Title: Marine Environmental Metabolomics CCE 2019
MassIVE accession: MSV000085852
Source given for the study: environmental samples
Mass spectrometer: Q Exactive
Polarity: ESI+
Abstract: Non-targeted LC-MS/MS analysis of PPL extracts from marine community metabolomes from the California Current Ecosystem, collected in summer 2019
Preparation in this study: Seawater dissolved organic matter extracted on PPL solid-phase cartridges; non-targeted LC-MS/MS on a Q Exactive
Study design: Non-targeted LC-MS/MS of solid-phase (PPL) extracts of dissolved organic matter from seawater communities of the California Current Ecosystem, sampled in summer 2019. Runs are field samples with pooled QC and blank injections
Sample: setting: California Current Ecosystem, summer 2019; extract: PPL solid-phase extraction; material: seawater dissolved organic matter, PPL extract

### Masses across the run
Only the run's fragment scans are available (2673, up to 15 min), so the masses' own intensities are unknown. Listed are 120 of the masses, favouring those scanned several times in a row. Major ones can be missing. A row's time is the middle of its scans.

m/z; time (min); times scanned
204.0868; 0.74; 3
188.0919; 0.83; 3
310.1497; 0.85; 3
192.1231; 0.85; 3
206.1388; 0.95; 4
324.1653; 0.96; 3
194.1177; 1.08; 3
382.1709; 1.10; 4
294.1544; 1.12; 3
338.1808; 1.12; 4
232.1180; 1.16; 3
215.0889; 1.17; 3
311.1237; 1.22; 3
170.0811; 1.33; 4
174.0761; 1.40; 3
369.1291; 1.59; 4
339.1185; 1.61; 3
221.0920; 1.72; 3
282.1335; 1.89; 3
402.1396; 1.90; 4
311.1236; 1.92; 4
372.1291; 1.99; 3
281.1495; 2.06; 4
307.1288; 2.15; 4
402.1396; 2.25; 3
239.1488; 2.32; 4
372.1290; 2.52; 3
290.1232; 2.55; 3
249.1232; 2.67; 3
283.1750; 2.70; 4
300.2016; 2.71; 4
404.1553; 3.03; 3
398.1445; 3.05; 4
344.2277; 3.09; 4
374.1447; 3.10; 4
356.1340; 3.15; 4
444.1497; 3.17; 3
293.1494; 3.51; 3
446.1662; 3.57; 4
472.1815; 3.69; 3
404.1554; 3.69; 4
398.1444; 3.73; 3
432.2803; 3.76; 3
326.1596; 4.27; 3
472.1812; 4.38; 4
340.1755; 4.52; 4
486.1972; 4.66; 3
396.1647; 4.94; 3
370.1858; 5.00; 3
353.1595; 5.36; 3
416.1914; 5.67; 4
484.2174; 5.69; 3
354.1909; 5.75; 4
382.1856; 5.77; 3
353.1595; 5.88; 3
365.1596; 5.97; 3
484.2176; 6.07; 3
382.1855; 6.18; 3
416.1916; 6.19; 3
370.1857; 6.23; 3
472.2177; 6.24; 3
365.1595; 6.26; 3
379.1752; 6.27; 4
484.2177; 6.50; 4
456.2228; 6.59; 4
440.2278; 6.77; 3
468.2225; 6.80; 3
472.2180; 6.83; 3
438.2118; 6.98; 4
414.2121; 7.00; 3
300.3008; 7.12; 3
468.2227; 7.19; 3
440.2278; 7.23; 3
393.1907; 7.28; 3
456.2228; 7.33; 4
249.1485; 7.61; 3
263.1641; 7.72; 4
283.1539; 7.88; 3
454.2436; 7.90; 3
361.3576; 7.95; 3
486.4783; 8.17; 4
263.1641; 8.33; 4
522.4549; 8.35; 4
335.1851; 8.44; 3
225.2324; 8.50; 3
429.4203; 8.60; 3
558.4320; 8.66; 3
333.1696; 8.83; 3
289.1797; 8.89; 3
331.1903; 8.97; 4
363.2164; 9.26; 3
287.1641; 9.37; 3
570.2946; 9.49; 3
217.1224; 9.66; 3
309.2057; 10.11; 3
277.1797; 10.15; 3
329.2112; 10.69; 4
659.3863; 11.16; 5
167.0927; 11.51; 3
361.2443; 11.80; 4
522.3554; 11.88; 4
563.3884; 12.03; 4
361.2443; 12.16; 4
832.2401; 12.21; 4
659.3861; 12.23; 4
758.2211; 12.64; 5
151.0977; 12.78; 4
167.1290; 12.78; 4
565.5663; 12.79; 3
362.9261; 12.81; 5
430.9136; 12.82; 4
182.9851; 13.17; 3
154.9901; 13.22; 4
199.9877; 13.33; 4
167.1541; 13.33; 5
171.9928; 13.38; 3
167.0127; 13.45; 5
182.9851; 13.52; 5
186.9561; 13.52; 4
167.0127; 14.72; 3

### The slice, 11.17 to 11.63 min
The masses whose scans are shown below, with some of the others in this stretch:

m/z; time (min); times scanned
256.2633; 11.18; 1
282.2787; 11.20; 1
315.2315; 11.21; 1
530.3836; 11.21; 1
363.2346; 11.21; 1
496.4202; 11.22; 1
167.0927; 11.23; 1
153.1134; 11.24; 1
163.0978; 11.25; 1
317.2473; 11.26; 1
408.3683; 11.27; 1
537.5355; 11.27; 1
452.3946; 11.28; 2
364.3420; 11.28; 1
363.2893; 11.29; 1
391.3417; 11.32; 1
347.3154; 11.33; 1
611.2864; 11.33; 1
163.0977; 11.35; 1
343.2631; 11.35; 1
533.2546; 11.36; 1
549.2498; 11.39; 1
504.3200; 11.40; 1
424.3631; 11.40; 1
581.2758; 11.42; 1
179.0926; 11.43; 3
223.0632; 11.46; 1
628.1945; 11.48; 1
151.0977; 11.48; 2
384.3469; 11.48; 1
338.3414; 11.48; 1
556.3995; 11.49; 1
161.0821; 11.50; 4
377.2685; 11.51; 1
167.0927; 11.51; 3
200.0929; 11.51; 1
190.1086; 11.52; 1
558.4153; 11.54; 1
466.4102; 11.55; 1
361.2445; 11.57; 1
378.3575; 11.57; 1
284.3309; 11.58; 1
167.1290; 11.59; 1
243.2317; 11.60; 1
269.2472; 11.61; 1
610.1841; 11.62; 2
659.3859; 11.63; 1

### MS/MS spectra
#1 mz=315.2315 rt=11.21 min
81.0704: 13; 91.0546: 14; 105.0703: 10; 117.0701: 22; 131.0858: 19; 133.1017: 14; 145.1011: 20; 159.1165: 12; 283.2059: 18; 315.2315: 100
Ion formula C21H31O2+; adduct and structure open.

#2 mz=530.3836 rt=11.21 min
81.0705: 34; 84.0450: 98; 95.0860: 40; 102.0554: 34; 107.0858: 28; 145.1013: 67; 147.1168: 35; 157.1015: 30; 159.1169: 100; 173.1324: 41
C32H52NO5+; most likely C32H51NO5 as [M+H]+. No structure assigned.

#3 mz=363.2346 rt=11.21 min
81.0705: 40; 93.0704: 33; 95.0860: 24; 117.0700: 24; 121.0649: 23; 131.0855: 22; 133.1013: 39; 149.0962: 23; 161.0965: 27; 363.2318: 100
Formula candidates: C22H35O2S+ 0.69. Small ions: 149.0962 C10H13O+, 117.0700 C9H9+, 95.0860 C7H11+, 93.0704 C7H9+, 81.0705 C6H9+.

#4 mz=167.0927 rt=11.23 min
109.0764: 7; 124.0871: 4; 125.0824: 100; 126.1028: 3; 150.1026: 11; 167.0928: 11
C7H11N4O+; most likely C7H10N4O as [M+H]+. No structure assigned. Likely class: Organonitrogen compounds.
Chance of each structure for C7H10N4O [M+H]+: CC(=O)Nc1nc(C)nc(C)n1 (in silico): 0.06; CC(=O)Nc1nnc(C)c(C)n1 (in silico): 0.05; N-[6-(methylamino)pyrimidin-4-yl]acetamide, CNc1cc(NC(C)=O)ncn1: 0.04; something else: 0.85

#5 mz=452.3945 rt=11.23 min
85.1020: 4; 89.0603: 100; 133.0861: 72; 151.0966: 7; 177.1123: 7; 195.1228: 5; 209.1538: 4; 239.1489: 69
Likely CCCCCCCCCCCCCCOCCOCCOCCOCCOCCO or a close isomer (C24H50O6, [M+NH4]+).

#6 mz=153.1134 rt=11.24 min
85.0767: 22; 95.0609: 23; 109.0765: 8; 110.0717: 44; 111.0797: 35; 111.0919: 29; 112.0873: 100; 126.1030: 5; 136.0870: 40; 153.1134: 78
Ion formula C7H13N4+; adduct and structure open.

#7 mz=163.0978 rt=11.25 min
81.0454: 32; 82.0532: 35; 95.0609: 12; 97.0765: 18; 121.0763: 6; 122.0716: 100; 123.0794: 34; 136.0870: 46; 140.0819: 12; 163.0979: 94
Ion formula C8H11N4+; adduct and structure open.

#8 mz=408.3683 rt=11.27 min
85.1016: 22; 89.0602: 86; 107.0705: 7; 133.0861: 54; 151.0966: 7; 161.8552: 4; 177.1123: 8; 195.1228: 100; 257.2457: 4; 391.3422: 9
Tentatively 2-[2-[2-(2-tetradecoxyethoxy)ethoxy]ethoxy]ethanol, CCCCCCCCCCCCCCOCCOCCOCCOCCO or a related isomer (C22H46O5, [M+NH4]+).

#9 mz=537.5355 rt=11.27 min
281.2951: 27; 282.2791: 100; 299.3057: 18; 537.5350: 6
Likely N-[2-(hexadecanoylamino)ethyl]hexadecanamide, CCCCCCCCCCCCCCCC(=O)NCCNC(=O)CCCCCCCCCCCCCCC or a close isomer (C34H68N2O2, [M+H]+). Likely class: Fatty Acyls.

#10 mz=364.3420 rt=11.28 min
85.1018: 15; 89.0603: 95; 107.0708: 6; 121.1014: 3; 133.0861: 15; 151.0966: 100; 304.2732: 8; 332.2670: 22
Tentatively 2-[2-(2-tetradecoxyethoxy)ethoxy]ethanol, CCCCCCCCCCCCCCOCCOCCOCCO or a related isomer (C20H42O4, [M+NH4]+). Likely class: Organooxygen compounds.

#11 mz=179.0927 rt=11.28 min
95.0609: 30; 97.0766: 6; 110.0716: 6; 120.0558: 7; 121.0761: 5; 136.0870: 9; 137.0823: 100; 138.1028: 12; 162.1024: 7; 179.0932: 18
Ion formula C8H11N4O+; adduct and structure open.

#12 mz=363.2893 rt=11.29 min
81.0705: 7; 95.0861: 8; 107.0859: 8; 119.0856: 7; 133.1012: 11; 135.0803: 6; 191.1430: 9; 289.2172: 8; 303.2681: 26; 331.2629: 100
C23H39O3+; most likely C23H38O3 as [M+H]+. No structure assigned.

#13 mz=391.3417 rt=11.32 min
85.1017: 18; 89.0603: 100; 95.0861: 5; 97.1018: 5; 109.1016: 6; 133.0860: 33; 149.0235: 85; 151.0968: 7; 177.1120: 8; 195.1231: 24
Comes out with scan 8, and the two masses fit one molecule, C22H46O5, as [M+NH4]+ there and [M+H]+ here. Likely 2-[2-[2-(2-tetradecoxyethoxy)ethoxy]ethoxy]ethanol, CCCCCCCCCCCCCCOCCOCCOCCOCCO or a close isomer (C22H46O5, [M+H]+). Likely class: Organooxygen compounds.

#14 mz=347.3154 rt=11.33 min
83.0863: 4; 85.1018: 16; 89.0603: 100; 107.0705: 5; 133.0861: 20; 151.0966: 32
Elutes with scan 10, and the two masses fit one molecule, C20H42O4, as [M+NH4]+ there and [M+H]+ here. Likely 2-[2-(2-tetradecoxyethoxy)ethoxy]ethanol, CCCCCCCCCCCCCCOCCOCCOCCO or a close isomer (C20H42O4, [M+H]+). Likely class: Organooxygen compounds.

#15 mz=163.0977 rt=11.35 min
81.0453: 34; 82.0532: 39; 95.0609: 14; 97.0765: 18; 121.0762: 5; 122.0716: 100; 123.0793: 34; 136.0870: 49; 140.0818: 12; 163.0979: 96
Ion formula C8H11N4+; adduct and structure open.

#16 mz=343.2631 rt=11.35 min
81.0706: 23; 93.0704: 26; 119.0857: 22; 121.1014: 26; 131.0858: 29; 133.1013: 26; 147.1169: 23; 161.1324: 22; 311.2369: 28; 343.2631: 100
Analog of FA 22:6; mass difference +14.0157, +CH2. (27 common, 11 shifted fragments) So [M+H]+ of C23H34O2. Reads as one more CH2 (methylated form or homolog). The link is tentative.

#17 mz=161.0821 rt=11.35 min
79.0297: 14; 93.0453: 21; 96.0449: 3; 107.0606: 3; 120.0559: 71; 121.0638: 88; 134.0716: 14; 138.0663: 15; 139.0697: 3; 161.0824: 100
Ion formula C8H9N4+; adduct and structure open.

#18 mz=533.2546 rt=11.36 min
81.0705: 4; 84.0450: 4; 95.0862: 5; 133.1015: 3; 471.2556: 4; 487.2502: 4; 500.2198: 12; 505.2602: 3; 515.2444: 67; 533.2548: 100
C33H33N4O3+; most likely C33H32N4O3 as [M+H]+. No structure assigned.

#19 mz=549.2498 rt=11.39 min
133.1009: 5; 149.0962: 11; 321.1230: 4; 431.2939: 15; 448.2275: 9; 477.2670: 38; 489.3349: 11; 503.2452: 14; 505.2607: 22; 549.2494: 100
C33H33N4O4+; most likely C33H32N4O4 as [M+H]+. No structure assigned. Likely class: Tetrapyrroles and derivatives. A better scan would help confirm this.
Chance of each structure for C33H32N4O4 [M+H]+: C=Cc1c(C)c2cc3nc4c5c6nc(cc7[nH]c(cc1[nH]2)c(C)c7CC)C(C)=C6C(=O)OC5(O)C(=O)CCC4C3C: 0.15; C=Cc1c(C)c2cc3nc(c4c5[nH]c(cc6nc(cc1[nH]2)C(C)=C6CC)c(C)c5C(=O)OC4=O)C(CCC=O)C3C (in silico): 0.06; something else: 0.79

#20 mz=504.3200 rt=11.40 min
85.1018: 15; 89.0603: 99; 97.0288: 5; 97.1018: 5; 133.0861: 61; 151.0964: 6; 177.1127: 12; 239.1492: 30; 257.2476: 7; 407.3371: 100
Likely C12-alkyl-5-ethoxy-sulfate, CCCCCCCCCCCCOCCOCCOCCOCCOCCOS(=O)(=O)O or a close isomer (C22H46O9S, [M+NH4]+).

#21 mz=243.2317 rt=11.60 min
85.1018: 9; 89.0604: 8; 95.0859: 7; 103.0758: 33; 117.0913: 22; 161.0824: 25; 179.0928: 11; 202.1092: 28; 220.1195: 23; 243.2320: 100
C15H31O2+; most likely C15H30O2 as [M+H]+. No structure assigned. Likely class: Fatty Acyls.
Chance of each structure for C15H30O2 [M+H]+: Methyl tetradecanoate, CCCCCCCCCCCCCC(=O)OC: 0.13; something else: 0.87

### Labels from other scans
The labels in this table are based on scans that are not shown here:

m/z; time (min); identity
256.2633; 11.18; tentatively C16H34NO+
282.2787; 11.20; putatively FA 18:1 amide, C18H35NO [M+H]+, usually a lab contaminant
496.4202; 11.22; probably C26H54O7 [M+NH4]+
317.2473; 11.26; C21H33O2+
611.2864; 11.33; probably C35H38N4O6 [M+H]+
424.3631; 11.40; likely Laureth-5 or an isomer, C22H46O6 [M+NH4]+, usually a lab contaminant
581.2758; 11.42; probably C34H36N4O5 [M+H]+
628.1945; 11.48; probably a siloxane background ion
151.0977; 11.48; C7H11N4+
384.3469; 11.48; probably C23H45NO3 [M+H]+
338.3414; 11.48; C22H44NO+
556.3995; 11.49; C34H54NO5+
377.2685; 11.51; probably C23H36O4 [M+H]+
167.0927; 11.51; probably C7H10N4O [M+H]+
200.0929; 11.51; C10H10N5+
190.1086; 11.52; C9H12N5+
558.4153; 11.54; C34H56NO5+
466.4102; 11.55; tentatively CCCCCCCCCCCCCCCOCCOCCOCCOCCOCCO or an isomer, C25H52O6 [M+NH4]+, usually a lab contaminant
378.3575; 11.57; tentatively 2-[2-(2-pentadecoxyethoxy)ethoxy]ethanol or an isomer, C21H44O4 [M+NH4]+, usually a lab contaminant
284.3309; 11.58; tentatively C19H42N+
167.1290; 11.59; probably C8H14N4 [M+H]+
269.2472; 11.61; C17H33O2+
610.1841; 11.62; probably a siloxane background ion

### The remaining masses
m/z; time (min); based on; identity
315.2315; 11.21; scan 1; C21H31O2+
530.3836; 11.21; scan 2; probably C32H51NO5 [M+H]+
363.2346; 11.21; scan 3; unassigned
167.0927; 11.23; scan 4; probably C7H10N4O [M+H]+
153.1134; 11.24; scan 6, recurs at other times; C7H13N4+ (perhaps background, or a peak's tail)
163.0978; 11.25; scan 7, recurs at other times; C8H11N4+ (perhaps background, or a peak's tail)
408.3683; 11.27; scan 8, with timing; probably [M+NH4]+ of the molecule that gives 391.3417 (C22H46O5), usually a lab contaminant
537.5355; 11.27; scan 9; likely N-[2-(hexadecanoylamino)ethyl]hexadecanamide or an isomer, C34H68N2O2 [M+H]+, usually a lab contaminant
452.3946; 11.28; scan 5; likely CCCCCCCCCCCCCCOCCOCCOCCOCCOCCO or an isomer, C24H50O6 [M+NH4]+, usually a lab contaminant
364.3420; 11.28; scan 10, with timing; probably [M+NH4]+ of the molecule that gives 347.3154 (likely 2-[2-(2-tetradecoxyethoxy)ethoxy]ethanol or an isomer), usually a lab contaminant
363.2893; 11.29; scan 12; probably C23H38O3 [M+H]+
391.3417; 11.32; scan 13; likely 2-[2-[2-(2-tetradecoxyethoxy)ethoxy]ethoxy]ethanol or an isomer, C22H46O5 [M+H]+, usually a lab contaminant
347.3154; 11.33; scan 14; likely 2-[2-(2-tetradecoxyethoxy)ethoxy]ethanol or an isomer, C20H42O4 [M+H]+, usually a lab contaminant
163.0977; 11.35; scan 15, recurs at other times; C8H11N4+ (perhaps background, or a peak's tail)
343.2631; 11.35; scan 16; probably C23H34O2 [M+H]+
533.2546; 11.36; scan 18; probably C33H32N4O3 [M+H]+
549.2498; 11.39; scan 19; probably C33H32N4O4 [M+H]+
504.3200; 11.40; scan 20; likely C12-alkyl-5-ethoxy-sulfate or an isomer, C22H46O9S [M+NH4]+, usually a lab contaminant
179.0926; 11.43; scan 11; C8H11N4O+
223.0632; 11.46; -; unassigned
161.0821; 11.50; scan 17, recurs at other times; C8H9N4+ (perhaps background, or a peak's tail)
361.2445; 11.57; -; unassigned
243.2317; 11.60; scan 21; probably C15H30O2 [M+H]+
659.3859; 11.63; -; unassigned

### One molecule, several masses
- At 11.32 min, 2 masses probably come from one molecule, likely 2-[2-[2-(2-tetradecoxyethoxy)ethoxy]ethoxy]ethanol or an isomer (C22H46O5), usually a lab contaminant: 391.3417 [M+H]+ and 408.3683 [M+NH4]+.
- At 11.33 min, 2 masses probably come from one molecule, likely 2-[2-(2-tetradecoxyethoxy)ethoxy]ethanol or an isomer (C20H42O4), usually a lab contaminant: 347.3154 [M+H]+ and 364.3420 [M+NH4]+.